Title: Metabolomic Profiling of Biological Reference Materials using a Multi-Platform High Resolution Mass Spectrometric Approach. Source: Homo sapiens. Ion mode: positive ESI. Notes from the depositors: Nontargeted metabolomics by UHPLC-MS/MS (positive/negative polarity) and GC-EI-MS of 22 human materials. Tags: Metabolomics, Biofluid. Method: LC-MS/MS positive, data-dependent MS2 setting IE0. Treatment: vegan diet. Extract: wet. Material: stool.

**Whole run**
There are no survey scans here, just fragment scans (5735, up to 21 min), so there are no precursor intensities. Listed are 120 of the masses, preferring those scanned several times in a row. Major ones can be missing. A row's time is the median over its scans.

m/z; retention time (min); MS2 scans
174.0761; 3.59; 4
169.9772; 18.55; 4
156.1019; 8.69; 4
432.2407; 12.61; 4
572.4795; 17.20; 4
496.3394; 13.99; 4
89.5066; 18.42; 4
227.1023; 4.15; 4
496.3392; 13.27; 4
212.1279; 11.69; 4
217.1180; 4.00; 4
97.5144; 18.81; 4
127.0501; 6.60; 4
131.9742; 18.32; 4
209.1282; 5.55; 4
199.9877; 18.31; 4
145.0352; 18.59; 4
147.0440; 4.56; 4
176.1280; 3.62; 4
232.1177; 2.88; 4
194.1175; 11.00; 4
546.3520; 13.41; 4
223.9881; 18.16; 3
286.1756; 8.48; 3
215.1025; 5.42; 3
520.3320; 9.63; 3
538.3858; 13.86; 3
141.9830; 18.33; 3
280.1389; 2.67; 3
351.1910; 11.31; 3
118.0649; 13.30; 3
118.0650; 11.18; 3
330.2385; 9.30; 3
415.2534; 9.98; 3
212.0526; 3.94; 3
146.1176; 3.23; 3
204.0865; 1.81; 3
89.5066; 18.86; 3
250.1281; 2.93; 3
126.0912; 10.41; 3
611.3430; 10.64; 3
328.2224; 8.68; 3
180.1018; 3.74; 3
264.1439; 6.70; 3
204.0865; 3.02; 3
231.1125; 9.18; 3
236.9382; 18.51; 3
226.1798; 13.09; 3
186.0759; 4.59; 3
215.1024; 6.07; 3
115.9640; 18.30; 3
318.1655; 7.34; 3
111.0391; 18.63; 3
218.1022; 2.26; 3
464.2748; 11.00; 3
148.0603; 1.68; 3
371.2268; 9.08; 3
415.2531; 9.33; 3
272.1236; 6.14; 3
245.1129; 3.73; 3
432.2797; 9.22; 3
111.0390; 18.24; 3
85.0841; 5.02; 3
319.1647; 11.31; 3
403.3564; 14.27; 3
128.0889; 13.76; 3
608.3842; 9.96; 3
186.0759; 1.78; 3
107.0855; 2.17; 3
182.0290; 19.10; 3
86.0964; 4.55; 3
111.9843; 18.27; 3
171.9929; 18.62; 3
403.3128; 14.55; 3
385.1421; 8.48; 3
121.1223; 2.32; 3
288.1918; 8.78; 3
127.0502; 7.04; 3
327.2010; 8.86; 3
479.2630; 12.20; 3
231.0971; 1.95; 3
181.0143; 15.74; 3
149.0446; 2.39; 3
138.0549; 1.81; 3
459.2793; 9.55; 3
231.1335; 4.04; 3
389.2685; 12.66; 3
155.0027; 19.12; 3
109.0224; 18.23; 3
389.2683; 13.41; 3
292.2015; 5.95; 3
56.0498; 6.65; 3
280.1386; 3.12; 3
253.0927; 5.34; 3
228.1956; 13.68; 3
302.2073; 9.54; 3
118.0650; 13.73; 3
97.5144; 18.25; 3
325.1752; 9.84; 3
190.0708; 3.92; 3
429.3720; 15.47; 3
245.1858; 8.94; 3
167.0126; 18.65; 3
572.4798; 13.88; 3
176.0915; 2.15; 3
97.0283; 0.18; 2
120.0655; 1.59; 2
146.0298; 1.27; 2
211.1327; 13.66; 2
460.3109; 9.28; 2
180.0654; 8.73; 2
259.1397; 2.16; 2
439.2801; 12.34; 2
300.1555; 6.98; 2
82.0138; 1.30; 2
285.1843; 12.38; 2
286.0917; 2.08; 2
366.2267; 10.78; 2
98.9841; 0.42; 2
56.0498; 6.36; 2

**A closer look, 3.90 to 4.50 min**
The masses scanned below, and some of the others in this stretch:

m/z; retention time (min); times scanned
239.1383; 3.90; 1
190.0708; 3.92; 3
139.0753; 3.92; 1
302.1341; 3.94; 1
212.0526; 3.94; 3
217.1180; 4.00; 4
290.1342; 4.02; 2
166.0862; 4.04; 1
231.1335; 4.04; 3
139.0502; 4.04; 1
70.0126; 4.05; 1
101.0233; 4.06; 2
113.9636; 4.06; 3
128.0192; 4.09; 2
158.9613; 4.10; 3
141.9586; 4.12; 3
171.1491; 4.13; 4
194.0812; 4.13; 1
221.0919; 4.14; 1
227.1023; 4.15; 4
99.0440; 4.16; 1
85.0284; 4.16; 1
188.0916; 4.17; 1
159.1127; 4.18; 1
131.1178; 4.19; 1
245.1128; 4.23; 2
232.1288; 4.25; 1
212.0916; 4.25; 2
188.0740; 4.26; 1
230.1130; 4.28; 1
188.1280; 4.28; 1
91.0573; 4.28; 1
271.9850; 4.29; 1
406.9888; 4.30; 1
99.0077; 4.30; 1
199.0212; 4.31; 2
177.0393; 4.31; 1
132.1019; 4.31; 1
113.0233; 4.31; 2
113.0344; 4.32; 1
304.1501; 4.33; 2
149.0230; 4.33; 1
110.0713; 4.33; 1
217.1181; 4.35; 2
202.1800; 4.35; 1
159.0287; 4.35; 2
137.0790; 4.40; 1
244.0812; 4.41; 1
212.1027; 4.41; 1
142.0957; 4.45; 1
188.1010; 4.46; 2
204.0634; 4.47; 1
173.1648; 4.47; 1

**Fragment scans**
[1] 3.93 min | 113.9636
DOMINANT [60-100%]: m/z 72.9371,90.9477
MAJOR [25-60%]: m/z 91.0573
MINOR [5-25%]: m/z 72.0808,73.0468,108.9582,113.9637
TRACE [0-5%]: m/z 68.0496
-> Reads as iron adduct ion (FeC2H4NO+). (p = 0.97)

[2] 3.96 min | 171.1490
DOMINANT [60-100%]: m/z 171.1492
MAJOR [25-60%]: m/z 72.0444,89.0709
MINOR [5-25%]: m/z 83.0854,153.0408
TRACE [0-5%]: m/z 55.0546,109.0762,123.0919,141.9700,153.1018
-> Likely formula C9H18N2O ([M+H]+, ion C9H19N2O+). (p = 0.88).
Structure candidates for C9H18N2O [M+H]+, most likely first: 3-Cyclohexyl-1,1-dimethylurea, CN(C)C(=O)NC1CCCCC1 27%; other 73%
Peaks: m/z 55.0546 C4H7+ loss of C5H12N2O; m/z 72.0444 C3H6NO+ loss of C6H13N; m/z 83.0854 C6H11+ loss of C3H8N2O; m/z 89.0709 C3H9N2O+ loss of C6H10; m/z 171.1492 C9H19N2O+ (precursor)

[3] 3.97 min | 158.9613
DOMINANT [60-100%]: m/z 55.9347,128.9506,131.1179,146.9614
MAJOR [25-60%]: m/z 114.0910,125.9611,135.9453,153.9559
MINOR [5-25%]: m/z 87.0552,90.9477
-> Reads as salt cluster ion. (p = 0.80)

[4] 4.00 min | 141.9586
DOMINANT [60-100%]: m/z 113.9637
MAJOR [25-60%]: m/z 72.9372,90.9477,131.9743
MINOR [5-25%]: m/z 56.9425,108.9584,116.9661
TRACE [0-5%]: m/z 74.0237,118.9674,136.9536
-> Reads as inorganic or metal-containing ion. (p = 0.80)

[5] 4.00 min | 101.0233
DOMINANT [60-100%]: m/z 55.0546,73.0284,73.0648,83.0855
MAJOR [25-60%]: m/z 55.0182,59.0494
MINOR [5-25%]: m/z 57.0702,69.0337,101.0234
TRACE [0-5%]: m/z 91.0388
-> Tentative composition C4H5O3+. Some main peaks are unassigned, so the spectrum may be mixed.

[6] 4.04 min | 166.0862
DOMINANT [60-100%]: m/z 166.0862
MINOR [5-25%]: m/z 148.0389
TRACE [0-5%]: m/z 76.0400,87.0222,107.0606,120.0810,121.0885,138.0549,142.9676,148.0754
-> Likely formula C9H11NO2 ([M+H]+, ion C9H12NO2+). (p = 0.86).
Peaks: m/z 76.0400 C2H6NO2+ loss of C7H6; m/z 120.0810 C8H10N+ loss of CH2O2; m/z 121.0885 C8H11N+•; m/z 138.0549 C7H8NO2+ loss of C2H4; m/z 148.0754 C9H10NO+ loss of H2O; m/z 166.0862 C9H12NO2+ (precursor)

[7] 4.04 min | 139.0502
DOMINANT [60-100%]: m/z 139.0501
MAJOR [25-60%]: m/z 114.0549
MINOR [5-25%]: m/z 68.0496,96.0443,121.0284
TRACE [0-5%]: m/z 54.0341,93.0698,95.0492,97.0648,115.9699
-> Tentative composition C6H7N2O2+.

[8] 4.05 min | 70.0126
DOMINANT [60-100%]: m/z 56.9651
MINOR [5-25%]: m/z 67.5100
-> Reads as inorganic or metal-containing ion. A better scan would help confirm this. (p = 0.78)

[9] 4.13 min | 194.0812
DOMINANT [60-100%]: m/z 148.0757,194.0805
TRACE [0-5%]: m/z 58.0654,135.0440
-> Likely formula C10H11NO3 ([M+H]+, ion C10H12NO3+). (p = 0.78).
Structure candidates for C10H11NO3 [M+H]+, most likely first: 7-hydroxy-1,2,3,4-tetrahydroisoquinoline-3-carboxylic acid, O=C(O)C1Cc2ccc(O)cc2CN1 18%; 7-hydroxy-1,2,3,4-tetrahydroquinoline-2-carboxylic acid, O=C(O)C1CCc2ccc(O)cc2N1 3%; other 79%
Peaks: m/z 148.0757 C9H10NO+ loss of CH2O2; m/z 194.0805 C10H12NO3+ (precursor)

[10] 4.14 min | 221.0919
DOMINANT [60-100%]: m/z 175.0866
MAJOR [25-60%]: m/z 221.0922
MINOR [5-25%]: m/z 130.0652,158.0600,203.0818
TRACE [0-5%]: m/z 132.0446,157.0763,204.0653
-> Likely formula C11H12N2O3 ([M+H]+, ion C11H13N2O3+). (p = 0.97).
Structure candidates for C11H12N2O3 [M+H]+, most likely first: Oxindolylalanine, NC(CC1C(=O)Nc2ccccc21)C(=O)O 38%; O=C(O)C1CC2c3ccccc3NOC2N1 4%; 2-(3-amino-2-oxo-3,4-dihydro-1H-quinolin-4-yl)acetic acid, NC1C(=O)Nc2ccccc2C1CC(=O)O 4%; O=C(O)C1CC2(O)c3ccccc3NC2N1 3%; other 51%
Peaks: m/z 130.0652 C9H8N+ loss of C2H5NO3; m/z 158.0600 C10H8NO+ loss of CH5NO2; m/z 175.0866 C10H11N2O+ loss of CH2O2; m/z 203.0818 C11H11N2O2+ loss of H2O; m/z 221.0922 C11H13N2O3+ (precursor)

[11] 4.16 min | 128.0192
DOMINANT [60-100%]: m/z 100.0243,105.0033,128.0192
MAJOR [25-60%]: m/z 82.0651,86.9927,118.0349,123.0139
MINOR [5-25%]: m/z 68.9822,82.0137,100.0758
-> Reads as magnesium adduct ion (MgC3H6NO3+). (p = 0.87)

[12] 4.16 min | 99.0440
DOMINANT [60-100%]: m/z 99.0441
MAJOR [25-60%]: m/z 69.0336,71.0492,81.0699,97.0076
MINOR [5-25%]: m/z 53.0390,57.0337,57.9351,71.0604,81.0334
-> The ion is C5H7O2+.

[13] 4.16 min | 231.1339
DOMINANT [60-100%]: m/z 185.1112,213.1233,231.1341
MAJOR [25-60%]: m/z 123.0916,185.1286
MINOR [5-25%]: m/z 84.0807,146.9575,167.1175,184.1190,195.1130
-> Likely formula C10H18N2O4 ([M+H]+, ion C10H19N2O4+). (p = 0.74).
Peaks: m/z 84.0807 C5H10N+ loss of C5H9NO4; m/z 123.0916 C7H11N2+ loss of C3H8O4; m/z 167.1175 C9H15N2O+ loss of CH2O2 + H2O; m/z 185.1286 C9H17N2O2+ loss of CH2O2; m/z 195.1130 C10H15N2O2+ loss of 2 H2O; m/z 213.1233 C10H17N2O3+ loss of H2O; m/z 231.1341 C10H19N2O4+ (precursor)

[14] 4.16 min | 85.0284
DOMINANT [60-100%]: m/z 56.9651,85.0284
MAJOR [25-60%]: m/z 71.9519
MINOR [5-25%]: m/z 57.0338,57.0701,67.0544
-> Likely formula C4H4O2 ([M+H]+, ion C4H5O2+).

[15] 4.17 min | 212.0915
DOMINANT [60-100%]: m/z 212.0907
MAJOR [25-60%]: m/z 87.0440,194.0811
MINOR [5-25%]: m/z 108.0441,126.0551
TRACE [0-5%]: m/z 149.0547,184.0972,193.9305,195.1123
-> The ion is C10H14NO4+. (p = 0.99).
Structure candidates for C10H13NO4 [M+H]+, most likely first: 4-[2-formyl-5-(hydroxymethyl)pyrrol-1-yl]butanoic acid, O=Cc1ccc(CO)n1CCCC(=O)O 16%; 4-[5-hydroxy-2-(hydroxymethyl)pyridin-1-ium-1-yl]butanoate, O=C([O-])CCC[n+]1cc(O)ccc1CO 8%; 4-(3-hydroxy-2-methyl-4-oxo-1-pyridinyl)butanoic acid, Cc1c(O)c(=O)ccn1CCCC(=O)O 3%; other 73%
Peaks: m/z 87.0440 C4H7O2+ loss of C6H7NO2; m/z 108.0441 C6H6NO+ loss of C4H8O3; m/z 126.0551 C6H8NO2+ loss of C4H6O2; m/z 184.0972 C9H14NO3+ loss of CO; m/z 194.0811 C10H12NO3+ loss of H2O; m/z 212.0907 C10H14NO4+ (precursor)

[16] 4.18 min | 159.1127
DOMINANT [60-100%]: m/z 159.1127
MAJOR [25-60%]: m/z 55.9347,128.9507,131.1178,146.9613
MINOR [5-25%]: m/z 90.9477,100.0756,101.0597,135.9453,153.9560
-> Tentative composition C7H15N2O2+.

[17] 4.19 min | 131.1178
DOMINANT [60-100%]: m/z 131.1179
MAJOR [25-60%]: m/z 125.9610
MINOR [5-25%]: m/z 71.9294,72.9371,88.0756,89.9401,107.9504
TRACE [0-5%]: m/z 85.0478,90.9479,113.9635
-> The ion is C6H15N2O+.

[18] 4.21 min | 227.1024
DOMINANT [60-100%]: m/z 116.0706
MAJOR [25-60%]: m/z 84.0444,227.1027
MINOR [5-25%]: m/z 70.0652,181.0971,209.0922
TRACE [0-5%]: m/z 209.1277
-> [M+H]+ of PyroGlu-Pro (C10H14N2O4); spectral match. O=C1CCC(C(=O)N2CCCC2C(=O)O)N1.
Peaks: m/z 70.0652 C4H8N+ pyrrolinium (proline/pyrrolidine immonium); m/z 84.0444 C4H6NO+ (*C1CCC(=O)N1); m/z 116.0706 C5H10NO2+ loss of C5H5NO2; m/z 181.0971 C9H13N2O2+ loss of CH2O2; m/z 209.0922 C10H13N2O3+ loss of H2O; m/z 227.1027 C10H15N2O4+ (precursor)

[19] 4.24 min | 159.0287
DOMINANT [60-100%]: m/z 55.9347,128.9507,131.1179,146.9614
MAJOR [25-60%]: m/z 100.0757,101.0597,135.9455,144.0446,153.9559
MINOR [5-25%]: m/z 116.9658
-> Reads as inorganic or metal-containing ion. (p = 0.80)

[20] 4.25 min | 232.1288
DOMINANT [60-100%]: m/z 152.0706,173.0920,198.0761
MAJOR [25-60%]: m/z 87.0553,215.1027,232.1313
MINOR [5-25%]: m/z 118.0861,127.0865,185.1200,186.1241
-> Likely formula C9H17N3O4 ([M+H]+, ion C9H18N3O4+). (p = 0.99).
Structure candidates for C9H17N3O4 [M+H]+, most likely first: Asn-Val, CC(C)C(NC(=O)C(N)CC(N)=O)C(=O)O 34%; other 66%
Peaks: m/z 87.0553 C3H7N2O+ loss of C6H11NO3; m/z 118.0861 C5H12NO2+ loss of C4H6N2O2; m/z 127.0865 C6H11N2O+ loss of C3H7NO3; m/z 152.0706 C8H10NO2+; m/z 173.0920 C7H13N2O3+ loss of C2H5NO; m/z 186.1241 C8H16N3O2+ loss of CH2O2; m/z 215.1027 C9H15N2O4+ loss of NH3; m/z 232.1313 C9H18N3O4+ (precursor)

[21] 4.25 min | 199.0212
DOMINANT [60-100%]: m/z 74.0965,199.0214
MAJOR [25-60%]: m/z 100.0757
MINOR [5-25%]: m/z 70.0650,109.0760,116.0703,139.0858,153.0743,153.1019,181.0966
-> Tentative composition C6H8NaO6+. This spectrum alone may not be enough to confirm it.

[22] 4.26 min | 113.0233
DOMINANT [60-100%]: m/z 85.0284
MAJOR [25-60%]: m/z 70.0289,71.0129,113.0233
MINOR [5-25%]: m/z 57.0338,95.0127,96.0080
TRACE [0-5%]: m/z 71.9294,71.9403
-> The ion is C5H5O3+. A better scan would help confirm this. (p = 0.98).
Structure candidates for C5H4O3 [M+H]+, most likely first: 1,4-dioxepin-5-one, O=C1C=COC=CO1 35%; pent-1-ene-1,3,4-trione, CC(=O)C(=O)C=C=O 4%; 5-methylideneoxolane-2,4-dione, C=C1OC(=O)CC1=O 4%; other 57%
Peaks: m/z 57.0338 C3H5O+ loss of C2O2; m/z 71.0129 C3H3O2+ loss of C2H2O; m/z 85.0284 C4H5O2+ loss of CO; m/z 95.0127 C5H3O2+ loss of H2O; m/z 113.0233 C5H5O3+ (precursor)

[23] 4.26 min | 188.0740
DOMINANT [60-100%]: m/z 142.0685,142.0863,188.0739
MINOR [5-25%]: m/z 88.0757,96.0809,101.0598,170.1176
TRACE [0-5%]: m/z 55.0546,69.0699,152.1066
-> Tentative composition C8H14NO2S+. (p = 0.73).
Peaks: m/z 88.0757 C4H10NO+ loss of C4H4OS; m/z 96.0809 C6H10N+ loss of C2H4O2S; m/z 101.0598 C5H9O2+ loss of C3H5NS; m/z 142.0685 C7H12NS+ loss of CH2O2; m/z 142.0863 C7H12NO2+ loss of CH2S; m/z 188.0739 C8H14NO2S+ (precursor)

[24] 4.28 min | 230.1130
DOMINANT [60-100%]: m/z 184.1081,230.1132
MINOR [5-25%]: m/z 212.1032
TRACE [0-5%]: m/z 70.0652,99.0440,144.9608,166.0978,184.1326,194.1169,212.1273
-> Likely formula C9H15N3O4 ([M+H]+, ion C9H16N3O4+). (p = 0.88).
Peaks: m/z 70.0652 C4H8N+ loss of C5H8N2O4; m/z 184.1081 C8H14N3O2+ loss of CH2O2; m/z 212.1032 C9H14N3O3+ loss of H2O; m/z 230.1132 C9H16N3O4+ (precursor)

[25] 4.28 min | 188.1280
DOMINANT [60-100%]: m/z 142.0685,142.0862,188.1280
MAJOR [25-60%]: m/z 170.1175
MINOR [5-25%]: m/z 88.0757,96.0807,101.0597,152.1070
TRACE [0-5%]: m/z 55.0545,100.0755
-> The ion is C9H18NO3+. (p = 0.99).
Peaks: m/z 88.0757 C4H10NO+ loss of C5H8O2; m/z 96.0807 C6H10N+ loss of C3H8O3; m/z 100.0755 C5H10NO+ loss of C4H8O2; m/z 101.0597 C5H9O2+ loss of C4H9NO; m/z 142.0862 C7H12NO2+ loss of C2H6O; m/z 152.1070 C9H14NO+ loss of 2 H2O; m/z 170.1175 C9H16NO2+ loss of H2O; m/z 188.1280 C9H18NO3+ (precursor)

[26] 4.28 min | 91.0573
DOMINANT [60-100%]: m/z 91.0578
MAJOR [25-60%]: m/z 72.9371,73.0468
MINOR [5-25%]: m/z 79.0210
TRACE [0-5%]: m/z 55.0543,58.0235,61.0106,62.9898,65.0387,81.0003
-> Precursor loses H2O to 73.0468. No confident formula. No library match.

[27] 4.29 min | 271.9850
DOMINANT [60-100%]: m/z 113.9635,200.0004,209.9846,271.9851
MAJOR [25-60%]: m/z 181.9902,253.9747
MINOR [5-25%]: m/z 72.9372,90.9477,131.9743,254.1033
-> Reads as inorganic or metal-containing ion. (p = 0.80)

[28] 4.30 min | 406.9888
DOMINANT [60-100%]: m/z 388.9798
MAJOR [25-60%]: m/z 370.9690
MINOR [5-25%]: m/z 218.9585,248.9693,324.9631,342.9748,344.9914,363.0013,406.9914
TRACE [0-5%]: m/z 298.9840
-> Reads as inorganic or metal-containing ion. (p = 0.80)

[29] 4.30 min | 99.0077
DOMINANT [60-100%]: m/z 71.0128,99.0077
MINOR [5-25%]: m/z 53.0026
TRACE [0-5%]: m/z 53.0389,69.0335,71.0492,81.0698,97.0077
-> The ion is C4H3O3+. (p = 1.00).
Structure candidates, most likely first: Fumaric acid, O=C(O)C=CC(=O)O as [M+H-H2O]+ 44%; 3-methylideneoxetane-2,4-dione, C=C1C(=O)OC1=O as [M+H]+ 9%; other 47%
Peaks: m/z 53.0026 C3HO+ loss of CH2O2; m/z 71.0128 C3H3O2+ loss of CO; m/z 99.0077 C4H3O3+ (precursor)

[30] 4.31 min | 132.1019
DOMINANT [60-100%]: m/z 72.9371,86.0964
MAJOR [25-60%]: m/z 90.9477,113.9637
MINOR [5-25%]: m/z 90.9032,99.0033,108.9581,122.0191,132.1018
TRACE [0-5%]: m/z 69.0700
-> Tentatively Leucine, CC(C)CC(N)C(=O)O or a related isomer (C6H13NO2, [M+H]+). Some main peaks are unassigned, so the spectrum may be mixed.

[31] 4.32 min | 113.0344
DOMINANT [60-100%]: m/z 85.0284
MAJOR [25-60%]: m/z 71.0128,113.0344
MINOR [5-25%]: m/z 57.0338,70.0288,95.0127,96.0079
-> Likely formula C4H4N2O2 ([M+H]+, ion C4H5N2O2+).

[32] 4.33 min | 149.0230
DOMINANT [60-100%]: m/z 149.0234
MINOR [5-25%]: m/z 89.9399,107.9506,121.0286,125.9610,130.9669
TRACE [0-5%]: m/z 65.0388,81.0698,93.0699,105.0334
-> Reads as inorganic or metal-containing ion. (p = 0.80)

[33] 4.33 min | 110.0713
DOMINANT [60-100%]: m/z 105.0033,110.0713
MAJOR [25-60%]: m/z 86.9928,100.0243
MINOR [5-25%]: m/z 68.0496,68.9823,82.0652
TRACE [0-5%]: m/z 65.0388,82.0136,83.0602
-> Likely formula C5H7N3 ([M+H]+, ion C5H8N3+).

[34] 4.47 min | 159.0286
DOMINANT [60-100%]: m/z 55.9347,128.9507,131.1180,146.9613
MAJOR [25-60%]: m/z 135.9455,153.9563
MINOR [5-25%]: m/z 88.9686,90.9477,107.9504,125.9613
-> Reads as inorganic or metal-containing ion. (p = 0.80)

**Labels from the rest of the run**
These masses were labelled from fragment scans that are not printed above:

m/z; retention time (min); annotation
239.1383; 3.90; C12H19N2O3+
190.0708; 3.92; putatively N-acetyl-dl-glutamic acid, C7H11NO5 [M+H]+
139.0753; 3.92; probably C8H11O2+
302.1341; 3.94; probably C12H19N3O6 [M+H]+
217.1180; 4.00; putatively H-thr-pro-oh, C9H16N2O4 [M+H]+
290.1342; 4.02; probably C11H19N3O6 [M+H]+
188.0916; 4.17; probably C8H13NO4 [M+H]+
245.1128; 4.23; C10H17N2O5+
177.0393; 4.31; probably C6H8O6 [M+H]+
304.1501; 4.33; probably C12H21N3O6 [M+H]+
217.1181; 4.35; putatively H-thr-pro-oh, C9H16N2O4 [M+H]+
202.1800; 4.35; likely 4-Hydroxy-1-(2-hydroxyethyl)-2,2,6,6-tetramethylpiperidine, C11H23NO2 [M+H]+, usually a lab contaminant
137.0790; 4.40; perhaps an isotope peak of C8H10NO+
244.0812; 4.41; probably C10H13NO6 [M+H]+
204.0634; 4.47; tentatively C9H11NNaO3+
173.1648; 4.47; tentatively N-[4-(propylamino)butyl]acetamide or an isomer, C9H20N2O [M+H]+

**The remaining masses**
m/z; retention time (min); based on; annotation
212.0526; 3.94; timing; probably [M+Na]+ of the molecule that gives 190.0708 (putatively N-acetyl-dl-glutamic acid)
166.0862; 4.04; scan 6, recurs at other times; probably C9H11NO2 [M+H]+ (perhaps background, or a peak's tail)
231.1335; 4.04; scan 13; probably C10H18N2O4 [M+H]+
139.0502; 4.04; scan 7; tentatively C6H7N2O2+
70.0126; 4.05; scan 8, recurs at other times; probably an inorganic or metal-containing ion (perhaps background, or a peak's tail)
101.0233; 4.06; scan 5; tentatively C4H5O3+ (the spectrum may be mixed)
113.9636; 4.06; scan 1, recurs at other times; probably an iron adduct ion (perhaps background, or a peak's tail)
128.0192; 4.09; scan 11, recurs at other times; probably a magnesium adduct ion (perhaps background, or a peak's tail)
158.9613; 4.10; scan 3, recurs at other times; probably a salt cluster ion (perhaps background, or a peak's tail)
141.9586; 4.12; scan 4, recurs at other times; probably an inorganic or metal-containing ion (perhaps background, or a peak's tail)
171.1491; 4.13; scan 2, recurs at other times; probably C9H18N2O [M+H]+ (perhaps background, or a peak's tail)
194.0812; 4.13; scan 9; probably C10H11NO3 [M+H]+
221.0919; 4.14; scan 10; probably C11H12N2O3 [M+H]+
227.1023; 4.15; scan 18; putatively PyroGlu-Pro, C10H14N2O4 [M+H]+
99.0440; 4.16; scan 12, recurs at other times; probably C5H7O2+ (perhaps background, or a peak's tail)
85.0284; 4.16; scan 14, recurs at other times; probably C4H4O2 [M+H]+ (perhaps background, or a peak's tail)
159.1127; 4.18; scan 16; tentatively C7H15N2O2+
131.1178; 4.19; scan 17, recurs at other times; probably C6H15N2O+ (perhaps background, or a peak's tail)
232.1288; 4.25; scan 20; probably C9H17N3O4 [M+H]+
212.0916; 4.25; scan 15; C10H14NO4+
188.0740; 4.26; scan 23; tentatively C8H14NO2S+
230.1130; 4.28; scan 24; probably C9H15N3O4 [M+H]+
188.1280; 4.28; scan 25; C9H18NO3+
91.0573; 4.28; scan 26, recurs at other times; no label (perhaps background, or a peak's tail)
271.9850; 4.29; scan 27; probably an inorganic or metal-containing ion
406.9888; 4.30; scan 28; probably an inorganic or metal-containing ion
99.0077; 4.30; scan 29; C4H3O3+
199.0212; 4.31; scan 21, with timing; probably [M+Na]+ of the molecule that gives 177.0393 (C6H8O6)
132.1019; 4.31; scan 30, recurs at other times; tentatively Leucine or an isomer, C6H13NO2 [M+H]+ (the spectrum may be mixed) (perhaps background, or a peak's tail)
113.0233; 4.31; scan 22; probably C5H5O3+
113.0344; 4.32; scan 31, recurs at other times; probably C4H4N2O2 [M+H]+ (perhaps background, or a peak's tail)
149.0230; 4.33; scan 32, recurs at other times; probably an inorganic or metal-containing ion (perhaps background, or a peak's tail)
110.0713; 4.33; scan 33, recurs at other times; probably C5H7N3 [M+H]+ (perhaps background, or a peak's tail)
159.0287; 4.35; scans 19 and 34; probably an inorganic or metal-containing ion
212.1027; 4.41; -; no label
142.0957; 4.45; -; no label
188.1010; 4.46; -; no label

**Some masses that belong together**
- At 3.92 min, 2 masses probably come from one molecule, putatively N-acetyl-dl-glutamic acid (C7H11NO5): 190.0708 [M+H]+ and 212.0526 [M+Na]+.
- At 4.31 min, 2 masses probably come from one molecule, C6H8O6: 177.0393 [M+H]+ and 199.0212 [M+Na]+.